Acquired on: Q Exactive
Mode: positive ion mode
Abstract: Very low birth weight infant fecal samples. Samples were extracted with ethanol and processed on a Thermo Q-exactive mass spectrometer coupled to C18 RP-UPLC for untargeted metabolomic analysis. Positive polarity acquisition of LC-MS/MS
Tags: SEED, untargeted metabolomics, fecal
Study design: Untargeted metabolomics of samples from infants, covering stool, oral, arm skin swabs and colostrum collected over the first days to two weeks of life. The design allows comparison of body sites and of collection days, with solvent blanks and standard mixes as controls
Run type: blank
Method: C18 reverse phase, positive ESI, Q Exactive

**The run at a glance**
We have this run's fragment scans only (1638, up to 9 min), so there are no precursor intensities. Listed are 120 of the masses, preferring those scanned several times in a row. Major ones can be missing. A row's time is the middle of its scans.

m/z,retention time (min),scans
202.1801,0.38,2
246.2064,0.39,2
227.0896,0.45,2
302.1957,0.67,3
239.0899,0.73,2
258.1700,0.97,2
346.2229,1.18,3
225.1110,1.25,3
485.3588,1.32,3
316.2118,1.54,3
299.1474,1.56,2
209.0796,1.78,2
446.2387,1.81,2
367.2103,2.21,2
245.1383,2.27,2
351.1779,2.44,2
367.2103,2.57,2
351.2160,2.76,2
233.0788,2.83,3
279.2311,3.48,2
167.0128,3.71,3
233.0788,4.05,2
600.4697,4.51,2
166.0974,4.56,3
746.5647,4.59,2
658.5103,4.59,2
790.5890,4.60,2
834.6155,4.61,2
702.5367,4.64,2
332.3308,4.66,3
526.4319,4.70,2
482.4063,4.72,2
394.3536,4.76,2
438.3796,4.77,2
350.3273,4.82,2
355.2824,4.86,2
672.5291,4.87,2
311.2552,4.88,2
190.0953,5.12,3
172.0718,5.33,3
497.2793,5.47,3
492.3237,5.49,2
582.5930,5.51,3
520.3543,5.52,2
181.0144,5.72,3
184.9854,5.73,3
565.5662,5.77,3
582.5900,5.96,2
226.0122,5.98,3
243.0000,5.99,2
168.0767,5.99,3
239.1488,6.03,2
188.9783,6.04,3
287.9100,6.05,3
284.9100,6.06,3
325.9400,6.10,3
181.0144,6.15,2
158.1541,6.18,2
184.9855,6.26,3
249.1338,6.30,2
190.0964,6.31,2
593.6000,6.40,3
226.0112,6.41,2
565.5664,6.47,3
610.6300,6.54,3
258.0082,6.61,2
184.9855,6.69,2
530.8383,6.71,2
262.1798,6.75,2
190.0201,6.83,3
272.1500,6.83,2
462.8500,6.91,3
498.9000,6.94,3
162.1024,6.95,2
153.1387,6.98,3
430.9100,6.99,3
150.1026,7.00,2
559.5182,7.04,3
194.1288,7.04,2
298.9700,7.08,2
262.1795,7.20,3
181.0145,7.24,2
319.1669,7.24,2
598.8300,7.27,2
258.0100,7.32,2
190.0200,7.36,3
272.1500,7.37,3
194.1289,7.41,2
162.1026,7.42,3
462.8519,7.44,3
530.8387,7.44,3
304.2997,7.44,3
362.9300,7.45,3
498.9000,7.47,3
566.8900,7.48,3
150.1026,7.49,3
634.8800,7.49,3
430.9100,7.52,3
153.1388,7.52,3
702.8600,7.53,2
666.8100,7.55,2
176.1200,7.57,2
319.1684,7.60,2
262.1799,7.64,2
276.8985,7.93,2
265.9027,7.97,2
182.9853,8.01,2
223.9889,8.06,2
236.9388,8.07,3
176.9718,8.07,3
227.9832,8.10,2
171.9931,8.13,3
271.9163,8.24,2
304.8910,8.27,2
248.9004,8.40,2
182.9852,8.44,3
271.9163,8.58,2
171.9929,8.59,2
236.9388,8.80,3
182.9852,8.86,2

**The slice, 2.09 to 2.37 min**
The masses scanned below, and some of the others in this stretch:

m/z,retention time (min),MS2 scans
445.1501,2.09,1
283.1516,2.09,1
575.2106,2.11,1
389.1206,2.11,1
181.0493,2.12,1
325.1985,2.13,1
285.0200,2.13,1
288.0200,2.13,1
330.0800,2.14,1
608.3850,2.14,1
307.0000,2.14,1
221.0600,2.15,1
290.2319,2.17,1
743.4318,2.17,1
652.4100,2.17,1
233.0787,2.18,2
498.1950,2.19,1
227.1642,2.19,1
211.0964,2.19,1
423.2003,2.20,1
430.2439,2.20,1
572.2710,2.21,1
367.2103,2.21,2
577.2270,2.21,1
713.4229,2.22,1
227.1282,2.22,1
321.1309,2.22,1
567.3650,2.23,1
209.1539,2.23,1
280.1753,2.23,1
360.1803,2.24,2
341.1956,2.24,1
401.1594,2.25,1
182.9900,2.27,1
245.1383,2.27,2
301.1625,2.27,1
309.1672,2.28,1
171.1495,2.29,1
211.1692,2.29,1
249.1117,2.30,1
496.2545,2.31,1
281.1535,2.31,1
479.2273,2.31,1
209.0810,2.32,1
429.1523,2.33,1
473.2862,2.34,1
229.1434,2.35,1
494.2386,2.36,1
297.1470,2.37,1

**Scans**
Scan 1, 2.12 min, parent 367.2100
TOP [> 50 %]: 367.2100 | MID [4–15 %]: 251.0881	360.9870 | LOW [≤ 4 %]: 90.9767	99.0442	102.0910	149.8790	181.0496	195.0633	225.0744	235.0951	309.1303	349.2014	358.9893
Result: Ion formula probably C20H31O6+. A better scan would help confirm this.

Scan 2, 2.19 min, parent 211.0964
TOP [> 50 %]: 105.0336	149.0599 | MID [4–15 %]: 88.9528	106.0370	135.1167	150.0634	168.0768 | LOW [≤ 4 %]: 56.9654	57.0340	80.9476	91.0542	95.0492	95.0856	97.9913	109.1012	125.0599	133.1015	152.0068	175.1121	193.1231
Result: Tentatively 2-(2-Hydroxyethoxy)ethyl benzoate, O=C(OCCOCCO)c1ccccc1 (C11H14O4, [M+H]+). Estimated probability 0.55. Class: Benzene and substituted derivatives.
Fragment ions: 105.0336 C7H5O+ | 149.0599 C9H9O2+ (C2H6O2 lost)
Candidates for C11H14O4 [M+H]+, with the chance of each: 2-(2-Hydroxyethoxy)ethyl benzoate, O=C(OCCOCCO)c1ccccc1 55% | none of these 45%

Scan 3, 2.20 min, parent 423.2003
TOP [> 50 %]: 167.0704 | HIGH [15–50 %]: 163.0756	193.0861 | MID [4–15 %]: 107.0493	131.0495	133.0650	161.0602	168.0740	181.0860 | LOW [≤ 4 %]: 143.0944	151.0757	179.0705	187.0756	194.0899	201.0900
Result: Tentatively 5,5'-Dimethoxysecoisolariciresinol, COc1cc(CC(CO)C(CO)Cc2cc(OC)c(O)c(OC)c2)cc(OC)c1O (C22H30O8, [M+H]+). Estimated probability 0.55. Class: Dibenzylbutane lignans.
Fragment ions: 107.0493 C7H7O+ | 131.0495 C9H7O+ | 133.0650 C9H9O+ | 161.0602 C10H9O2+ | 163.0756 C10H11O2+ | 167.0704 C9H11O3+ | 181.0860 C10H13O3+ | 193.0861 C11H13O3+
Candidates for C22H30O8 [M+H]+, with the chance of each: 5,5'-Dimethoxysecoisolariciresinol, COc1cc(CC(CO)C(CO)Cc2cc(OC)c(O)c(OC)c2)cc(OC)c1O 55% | COc1cc(CC(O)C(O)CC(O)CCc2cc(OC)c(O)c(OC)c2)ccc1O 4% | none of these 41%

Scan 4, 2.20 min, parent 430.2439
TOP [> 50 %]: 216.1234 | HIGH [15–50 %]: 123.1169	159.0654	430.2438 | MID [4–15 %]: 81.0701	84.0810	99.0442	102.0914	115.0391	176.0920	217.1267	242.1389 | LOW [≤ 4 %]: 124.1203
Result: Likely COC(=O)CCC(=O)OCCN1C(C)(C)CC(OC(=O)CCC(=O)OC)CC1(C)C (C21H35NO8, [M+H]+). Estimated probability 0.78. Class: Carboxylic acids and derivatives.
Fragment ions: 81.0701 C6H9+ | 84.0810 C5H10N+ tetrahydropyridinium (piperidine type) | 99.0442 C5H7O2+ | 102.0914 C5H12NO+ | 115.0391 C5H7O3+ | 123.1169 C9H15+ | 159.0654 C7H11O4+ | 176.0920 C7H14NO4+ | 216.1234 C10H18NO4+ | 242.1389 C12H20NO4+ | 430.2438 precursor
Candidates for C21H35NO8 [M+H]+, with the chance of each: COC(=O)CCC(=O)OCCN1C(C)(C)CC(OC(=O)CCC(=O)OC)CC1(C)C 78% | none of these 22%

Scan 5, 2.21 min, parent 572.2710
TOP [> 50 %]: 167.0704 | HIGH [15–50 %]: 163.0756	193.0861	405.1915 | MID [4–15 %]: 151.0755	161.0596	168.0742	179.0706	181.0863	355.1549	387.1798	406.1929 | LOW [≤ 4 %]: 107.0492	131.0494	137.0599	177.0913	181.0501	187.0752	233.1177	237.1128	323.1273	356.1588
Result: Tentatively Ssioriside, COc1cc(CC(CO)C(COC2OCC(O)C(O)C2O)Cc2cc(OC)c(O)c(OC)c2)cc(OC)c1O or a related isomer (C27H38O12, [M+NH4]+). Estimated probability 0.69. Class: Lignan glycosides.
Fragment ions: 151.0755 C9H11O2+ | 161.0596 C10H9O2+ | 163.0756 C10H11O2+ | 167.0704 C9H11O3+ | 179.0706 C10H11O3+ | 181.0863 C10H13O3+ | 193.0861 C11H13O3+ | 405.1915 C22H29O7+

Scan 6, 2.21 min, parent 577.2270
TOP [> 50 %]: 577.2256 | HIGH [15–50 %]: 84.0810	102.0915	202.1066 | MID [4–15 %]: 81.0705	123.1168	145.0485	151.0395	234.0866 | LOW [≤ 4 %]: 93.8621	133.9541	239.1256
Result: Appears at about the same time as scan 5, and together they fit one molecule, C27H38O12, as [M+NH4]+ there and [M+Na]+ here. Without that clue: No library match. No formula scored well. Fragments with one fitting formula: 123.1168 C9H15+, 84.0810 C5H10N+, 81.0705 C6H9+.

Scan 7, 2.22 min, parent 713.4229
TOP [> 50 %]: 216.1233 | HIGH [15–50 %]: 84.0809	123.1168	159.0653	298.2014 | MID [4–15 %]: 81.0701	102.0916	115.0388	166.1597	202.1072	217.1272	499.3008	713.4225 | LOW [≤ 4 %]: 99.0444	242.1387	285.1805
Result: Ion formula probably C36H61N2O12+. Estimated probability 0.67.
Fragment ions: 81.0701 C6H9+ | 84.0809 C5H10N+ | 102.0916 C5H12NO+ | 115.0388 C5H7O3+ | 123.1168 C9H15+ | 159.0653 C7H11O4+ | 166.1597 C11H20N+ | 202.1072 C9H16NO4+ | 216.1233 C10H18NO4+ | 298.2014 C16H28NO4+ | 499.3008 C25H43N2O8+ | 713.4225 precursor

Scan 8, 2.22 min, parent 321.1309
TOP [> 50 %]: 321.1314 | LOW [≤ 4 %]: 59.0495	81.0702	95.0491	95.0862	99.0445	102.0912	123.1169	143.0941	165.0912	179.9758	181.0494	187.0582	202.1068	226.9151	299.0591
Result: Ion C15H22NaO6+, likely [M+Na]+ of C15H22O6; structure open. Estimated probability 0.88.
Fragment ions: 59.0495 C3H7O+ | 81.0702 C6H9+ | 95.0491 C6H7O+ | 95.0862 C7H11+ | 99.0445 C5H7O2+ | 123.1169 C9H15+ | 165.0912 C10H13O2+ | 181.0494 C9H9O4+ | 187.0582 C6H12NaO5+ | 321.1314 precursor

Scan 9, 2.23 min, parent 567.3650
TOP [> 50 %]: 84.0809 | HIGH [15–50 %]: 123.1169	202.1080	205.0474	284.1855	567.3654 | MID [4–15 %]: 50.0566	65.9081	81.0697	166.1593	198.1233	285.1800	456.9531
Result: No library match. No formula scored well. Fragments with one fitting formula: 166.1593 C11H20N+, 123.1169 C9H15+, 84.0809 C5H10N+, 81.0697 C6H9+.

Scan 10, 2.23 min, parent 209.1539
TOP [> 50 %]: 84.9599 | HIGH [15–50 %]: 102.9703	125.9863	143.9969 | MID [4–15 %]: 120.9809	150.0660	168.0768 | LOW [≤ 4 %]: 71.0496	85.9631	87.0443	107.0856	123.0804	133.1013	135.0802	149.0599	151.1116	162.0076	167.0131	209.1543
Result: The ion is C13H21O2+. A better scan would help confirm this. Much of the strong signal is not assigned to this ion.

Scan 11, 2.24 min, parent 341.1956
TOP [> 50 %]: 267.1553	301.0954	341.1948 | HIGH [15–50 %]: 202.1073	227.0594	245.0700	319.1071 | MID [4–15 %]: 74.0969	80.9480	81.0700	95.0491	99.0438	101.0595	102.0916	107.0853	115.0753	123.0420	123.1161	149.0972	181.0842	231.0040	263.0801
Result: Ion formula probably C18H29O6+. A better scan would help confirm this.

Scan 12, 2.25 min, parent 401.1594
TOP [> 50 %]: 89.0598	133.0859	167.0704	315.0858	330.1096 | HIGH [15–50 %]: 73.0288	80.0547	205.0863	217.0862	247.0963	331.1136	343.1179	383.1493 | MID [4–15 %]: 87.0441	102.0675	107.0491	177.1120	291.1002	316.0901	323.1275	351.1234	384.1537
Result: Reads as calcium adduct ion (CaC16H29N2O7+). Estimated probability 0.58.

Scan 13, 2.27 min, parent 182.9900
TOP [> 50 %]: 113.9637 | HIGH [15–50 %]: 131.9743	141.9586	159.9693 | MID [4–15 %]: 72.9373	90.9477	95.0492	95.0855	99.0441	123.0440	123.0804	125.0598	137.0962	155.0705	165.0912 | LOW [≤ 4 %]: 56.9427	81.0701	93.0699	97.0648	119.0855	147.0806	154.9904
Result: Likely inorganic or metal-containing ion. A better scan would help confirm this. Estimated probability 0.78.

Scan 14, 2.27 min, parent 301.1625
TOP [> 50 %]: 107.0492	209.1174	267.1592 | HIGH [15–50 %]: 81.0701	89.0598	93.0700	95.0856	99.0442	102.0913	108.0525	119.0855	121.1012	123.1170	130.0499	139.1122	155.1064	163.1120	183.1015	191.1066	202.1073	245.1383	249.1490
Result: Ion formula probably C15H25O6+. A better scan would help confirm this. Estimated probability 0.61.
Fragment ions: 81.0701 C6H9+ | 89.0598 C4H9O2+ | 93.0700 C7H9+ | 95.0856 C7H11+ | 99.0442 C5H7O2+ | 107.0492 C7H7O+ | 119.0855 C9H11+ | 121.1012 C9H13+ | 123.1170 C9H15+ | 139.1122 C9H15O+ | 155.1064 C9H15O2+ | 163.1120 C11H15O+ | 183.1015 C10H15O3+ | 191.1066 C12H15O2+ | 209.1174 C12H17O3+ (C3H8O3 lost) | 245.1383 C12H21O5+ (C3H4O lost)

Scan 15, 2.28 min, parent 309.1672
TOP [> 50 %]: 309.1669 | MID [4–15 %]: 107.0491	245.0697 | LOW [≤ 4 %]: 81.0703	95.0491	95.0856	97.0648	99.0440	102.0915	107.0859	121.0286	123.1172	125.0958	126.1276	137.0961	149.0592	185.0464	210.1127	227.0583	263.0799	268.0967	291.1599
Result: Ion C15H26NaO5+, likely [M+Na]+ of C15H26O5; structure open. This ion alone may not settle the call. Estimated probability 0.80.
Fragment ions: 81.0703 C6H9+ | 95.0491 C6H7O+ | 95.0856 C7H11+ | 97.0648 C6H9O+ | 99.0440 C5H7O2+ | 107.0491 C7H7O+ | 107.0859 C8H11+ | 121.0286 C7H5O2+ | 123.1172 C9H15+ | 125.0958 C8H13O+ | 137.0961 C9H13O+ | 149.0592 C9H9O2+ | 309.1669 precursor

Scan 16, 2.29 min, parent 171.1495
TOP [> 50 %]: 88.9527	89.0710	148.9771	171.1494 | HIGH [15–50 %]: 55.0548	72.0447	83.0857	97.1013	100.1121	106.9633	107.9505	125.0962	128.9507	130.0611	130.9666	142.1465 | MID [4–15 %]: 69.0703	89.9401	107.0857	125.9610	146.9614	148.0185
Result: Ion C9H19N2O+, likely [M+H]+ of C9H18N2O; structure open.

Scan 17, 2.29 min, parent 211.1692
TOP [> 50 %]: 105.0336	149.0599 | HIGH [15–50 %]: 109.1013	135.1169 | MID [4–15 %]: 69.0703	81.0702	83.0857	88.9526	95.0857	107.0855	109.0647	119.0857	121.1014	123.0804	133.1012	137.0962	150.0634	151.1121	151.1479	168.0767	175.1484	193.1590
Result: Ion C13H23O2+, likely [M+H]+ of C13H22O2; structure open.

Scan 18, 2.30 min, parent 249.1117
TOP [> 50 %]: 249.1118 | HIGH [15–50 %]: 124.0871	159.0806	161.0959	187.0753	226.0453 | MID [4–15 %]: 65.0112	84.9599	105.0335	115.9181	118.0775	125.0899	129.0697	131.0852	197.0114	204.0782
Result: The ion is C14H17O4+. A better scan would help confirm this. Estimated probability 0.95.
Fragment ions: 105.0335 C7H5O+ | 118.0775 C9H10+• | 129.0697 C10H9+ | 131.0852 C10H11+ | 159.0806 C11H11O+ (C3H6O3 lost) | 161.0959 C11H13O+ (C3H4O3 lost) | 187.0753 C12H11O2+ (C2H6O2 lost) | 204.0782 C12H12O3+• | 249.1118 precursor

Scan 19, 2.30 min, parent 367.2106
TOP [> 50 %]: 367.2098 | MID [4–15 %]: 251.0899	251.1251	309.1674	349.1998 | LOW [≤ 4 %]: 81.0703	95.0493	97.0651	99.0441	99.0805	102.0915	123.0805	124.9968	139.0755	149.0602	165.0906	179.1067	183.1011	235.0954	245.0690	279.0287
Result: Ion C20H31O6+, likely [M+H]+ of C20H30O6; structure open. A better scan would help confirm this. Estimated probability 0.74.
Fragment ions: 81.0703 C6H9+ | 95.0493 C6H7O+ | 97.0651 C6H9O+ | 99.0441 C5H7O2+ | 99.0805 C6H11O+ | 123.0805 C8H11O+ | 139.0755 C8H11O2+ | 149.0602 C9H9O2+ | 165.0906 C10H13O2+ | 179.1067 C11H15O2+ | 183.1011 C10H15O3+ | 235.0954 C13H15O4+ | 349.1998 C20H29O5+ (H2O lost) | 367.2098 precursor

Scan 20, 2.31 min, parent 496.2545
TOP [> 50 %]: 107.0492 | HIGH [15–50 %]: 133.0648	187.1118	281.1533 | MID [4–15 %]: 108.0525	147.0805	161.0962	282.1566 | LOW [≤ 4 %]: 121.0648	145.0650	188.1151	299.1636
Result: Tentatively OCC1OC(OC(CCc2ccc(O)cc2)CC(O)CCc2ccc(O)cc2)C(O)C(O)C1O or a related isomer (C25H34O9, [M+NH4]+). Estimated probability 0.52.
Fragment ions: 107.0492 C7H7O+ | 133.0648 C9H9O+ | 147.0805 C10H11O+ | 161.0962 C11H13O+ | 187.1118 C13H15O+

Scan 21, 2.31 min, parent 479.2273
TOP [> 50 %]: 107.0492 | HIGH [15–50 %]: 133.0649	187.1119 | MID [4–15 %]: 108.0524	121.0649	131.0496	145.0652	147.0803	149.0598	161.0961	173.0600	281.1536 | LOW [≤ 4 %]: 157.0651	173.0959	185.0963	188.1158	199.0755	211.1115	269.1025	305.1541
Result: Elutes with scan 20, and the two masses fit one molecule, C25H34O9, as [M+NH4]+ there and [M+H]+ here. Tentatively OCC1OC(OC(CCc2ccc(O)cc2)CC(O)CCc2ccc(O)cc2)C(O)C(O)C1O or a related isomer (C25H34O9, [M+H]+). Estimated probability 0.60.
Fragment ions: 107.0492 C7H7O+ | 121.0649 C8H9O+ | 131.0496 C9H7O+ | 133.0649 C9H9O+ | 145.0652 C10H9O+ | 147.0803 C10H11O+ | 149.0598 C9H9O2+ | 161.0961 C11H13O+ | 173.0600 C11H9O2+ | 187.1119 C13H15O+ | 281.1536 C19H21O2+

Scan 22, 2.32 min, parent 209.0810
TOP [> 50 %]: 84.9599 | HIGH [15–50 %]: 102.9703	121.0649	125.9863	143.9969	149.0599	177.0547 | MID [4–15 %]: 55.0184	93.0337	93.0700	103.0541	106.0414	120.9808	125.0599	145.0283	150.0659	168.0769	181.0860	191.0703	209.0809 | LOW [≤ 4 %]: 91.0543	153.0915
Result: The ion is C11H13O4+. A better scan would help confirm this. Much of the strong signal is not assigned to this ion.

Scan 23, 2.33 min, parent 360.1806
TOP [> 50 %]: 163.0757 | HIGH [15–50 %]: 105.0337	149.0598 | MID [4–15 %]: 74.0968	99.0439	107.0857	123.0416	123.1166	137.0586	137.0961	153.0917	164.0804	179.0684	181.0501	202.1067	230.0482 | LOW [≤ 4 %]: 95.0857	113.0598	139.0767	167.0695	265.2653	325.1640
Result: Tentatively Di(propylene glycol) dibenzoate, CC(COCC(C)OC(=O)c1ccccc1)OC(=O)c1ccccc1 or a related isomer (C20H22O5, [M+NH4]+). Estimated probability 0.55.
Fragment ions: 99.0439 C5H7O2+ | 105.0337 C7H5O+ | 107.0857 C8H11+ | 123.1166 C9H15+ | 137.0961 C9H13O+ | 149.0598 C9H9O2+ | 153.0917 C9H13O2+ | 163.0757 C10H11O2+ | 181.0501 C9H9O4+ | 202.1067 C9H16NO4+
Candidates for C20H22O5 [M+NH4]+, with the chance of each: Di(propylene glycol) dibenzoate, CC(COCC(C)OC(=O)c1ccccc1)OC(=O)c1ccccc1 22% | 3-(3-benzoyloxypropoxy)propyl benzoate, O=C(OCCCOCCCOC(=O)c1ccccc1)c1ccccc1 17% | 2-(2-benzoyloxypropoxy)propyl benzoate, CC(COC(=O)c1ccccc1)OCC(C)OC(=O)c1ccccc1 13% | 2-(1-benzoyloxypropan-2-yloxy)propyl benzoate, CC(COC(=O)c1ccccc1)OC(C)COC(=O)c1ccccc1 5% | 1-(1-benzoyloxypropoxy)propyl benzoate, CCC(OC(=O)c1ccccc1)OC(CC)OC(=O)c1ccccc1 3% | none of these 40%

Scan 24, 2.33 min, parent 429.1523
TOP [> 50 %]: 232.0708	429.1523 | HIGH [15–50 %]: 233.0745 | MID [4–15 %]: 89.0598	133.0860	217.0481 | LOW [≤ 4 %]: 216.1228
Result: Tentatively COc1cc(C(O)C(CO)Oc2c(OC)cc(C=CCO)cc2OC)ccc1O (C21H26O8, [M+Na]+). Estimated probability 0.59.
Fragment ions: 89.0598 C4H9O2+ | 133.0860 C6H13O3+ | 217.0481 C10H10NaO4+ | 232.0708 C11H13NaO4+• | 429.1523 precursor
Candidates for C21H26O8 [M+Na]+, with the chance of each: COc1cc(C(O)C(CO)Oc2c(OC)cc(C=CCO)cc2OC)ccc1O 59% | COc1ccc(C(O)C(CO)Oc2c(OC)cc(C=CCO)cc2OC)cc1O 4% | none of these 37%

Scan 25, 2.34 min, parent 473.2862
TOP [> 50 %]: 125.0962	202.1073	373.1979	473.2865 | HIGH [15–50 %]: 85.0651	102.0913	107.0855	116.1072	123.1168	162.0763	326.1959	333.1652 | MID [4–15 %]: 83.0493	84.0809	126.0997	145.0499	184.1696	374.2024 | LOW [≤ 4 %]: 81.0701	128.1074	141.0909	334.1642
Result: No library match. Formula candidates: C23H41N2O8+ 0.19. Fragments with one fitting formula: 123.1168 C9H15+, 107.0855 C8H11+, 85.0651 C5H9O+, 84.0809 C5H10N+.

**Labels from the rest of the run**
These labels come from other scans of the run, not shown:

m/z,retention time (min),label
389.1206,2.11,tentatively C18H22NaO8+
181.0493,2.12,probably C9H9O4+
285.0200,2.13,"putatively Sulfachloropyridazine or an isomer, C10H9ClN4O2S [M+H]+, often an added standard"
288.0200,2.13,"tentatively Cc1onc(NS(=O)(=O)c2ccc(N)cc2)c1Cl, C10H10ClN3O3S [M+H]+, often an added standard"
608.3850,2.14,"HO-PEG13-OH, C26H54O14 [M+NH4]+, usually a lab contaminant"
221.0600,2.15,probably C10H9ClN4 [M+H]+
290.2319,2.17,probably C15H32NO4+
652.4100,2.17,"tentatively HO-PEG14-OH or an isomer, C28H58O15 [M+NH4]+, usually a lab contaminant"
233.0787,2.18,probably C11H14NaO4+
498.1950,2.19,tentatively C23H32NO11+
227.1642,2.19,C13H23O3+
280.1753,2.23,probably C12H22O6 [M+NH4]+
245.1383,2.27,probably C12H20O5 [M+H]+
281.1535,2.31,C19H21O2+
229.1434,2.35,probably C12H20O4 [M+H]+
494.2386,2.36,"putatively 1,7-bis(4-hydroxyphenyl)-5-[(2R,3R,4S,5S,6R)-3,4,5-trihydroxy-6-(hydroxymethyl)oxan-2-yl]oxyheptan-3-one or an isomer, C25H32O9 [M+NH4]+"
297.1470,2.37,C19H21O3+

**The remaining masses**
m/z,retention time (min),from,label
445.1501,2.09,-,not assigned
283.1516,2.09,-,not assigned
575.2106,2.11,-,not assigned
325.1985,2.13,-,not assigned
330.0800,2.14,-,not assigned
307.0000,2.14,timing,"probably [M+Na]+ of the molecule that gives 285.0200 (putatively Sulfachloropyridazine or an isomer), often an added standard"
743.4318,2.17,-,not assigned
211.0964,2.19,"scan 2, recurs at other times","tentatively 2-(2-Hydroxyethoxy)ethyl benzoate, C11H14O4 [M+H]+, usually a lab contaminant (perhaps background, or a peak's tail)"
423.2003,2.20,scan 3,"tentatively 5,5'-Dimethoxysecoisolariciresinol, C22H30O8 [M+H]+"
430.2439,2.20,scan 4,"likely COC(=O)CCC(=O)OCCN1C(C)(C)CC(OC(=O)CCC(=O)OC)CC1(C)C, C21H35NO8 [M+H]+, usually a lab contaminant"
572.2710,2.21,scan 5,"tentatively Ssioriside or an isomer, C27H38O12 [M+NH4]+"
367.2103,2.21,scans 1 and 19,probably C20H30O6 [M+H]+
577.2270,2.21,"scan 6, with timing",probably [M+Na]+ of the molecule that gives 572.2710 (tentatively Ssioriside or an isomer)
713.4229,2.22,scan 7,tentatively C36H61N2O12+
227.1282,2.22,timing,probably [M+H-H2O]+ of the molecule that gives 245.1383 (C12H20O5)
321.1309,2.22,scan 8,probably C15H22O6 [M+Na]+
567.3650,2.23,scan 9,not assigned
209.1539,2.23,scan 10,probably C13H21O2+ (the spectrum may be mixed)
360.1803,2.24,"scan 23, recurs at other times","tentatively Di(propylene glycol) dibenzoate or an isomer, C20H22O5 [M+NH4]+, usually a lab contaminant (perhaps background, or a peak's tail)"
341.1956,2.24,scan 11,tentatively C18H29O6+
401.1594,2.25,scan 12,probably a calcium adduct ion
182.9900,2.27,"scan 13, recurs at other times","probably an inorganic or metal-containing ion (perhaps background, or a peak's tail)"
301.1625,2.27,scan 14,tentatively C15H25O6+
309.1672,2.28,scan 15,probably C15H26O5 [M+Na]+
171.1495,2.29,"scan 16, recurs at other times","probably C9H18N2O [M+H]+ (perhaps background, or a peak's tail)"
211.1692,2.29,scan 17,probably C13H22O2 [M+H]+
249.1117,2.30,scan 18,probably C14H17O4+
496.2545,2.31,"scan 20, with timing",probably [M+NH4]+ of the molecule that gives 479.2273 (C25H34O9)
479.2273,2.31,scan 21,"tentatively OCC1OC(OC(CCc2ccc(O)cc2)CC(O)CCc2ccc(O)cc2)C(O)C(O)C1O or an isomer, C25H34O9 [M+H]+"
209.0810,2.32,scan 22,probably C11H13O4+ (the spectrum may be mixed)
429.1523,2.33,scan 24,"tentatively COc1cc(C(O)C(CO)Oc2c(OC)cc(C=CCO)cc2OC)ccc1O, C21H26O8 [M+Na]+"
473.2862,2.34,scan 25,not assigned

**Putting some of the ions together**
- At 2.13 min, 2 masses probably come from one molecule, putatively Sulfachloropyridazine or an isomer (C10H9ClN4O2S), often an added standard: 285.0200 [M+H]+ and 307.0000 [M+Na]+.
- At 2.21 min, 2 masses probably come from one molecule, tentatively Ssioriside or an isomer (C27H38O12): 572.2710 [M+NH4]+ and 577.2270 [M+Na]+.
- At 2.27 min, 2 masses probably come from one molecule, C12H20O5: 245.1383 [M+H]+ and 227.1282 [M+H-H2O]+.
- At 2.31 min, 2 masses probably come from one molecule, tentatively OCC1OC(OC(CCc2ccc(O)cc2)CC(O)CCc2ccc(O)cc2)C(O)C(O)C1O or an isomer (C25H34O9): 479.2273 [M+H]+ and 496.2545 [M+NH4]+.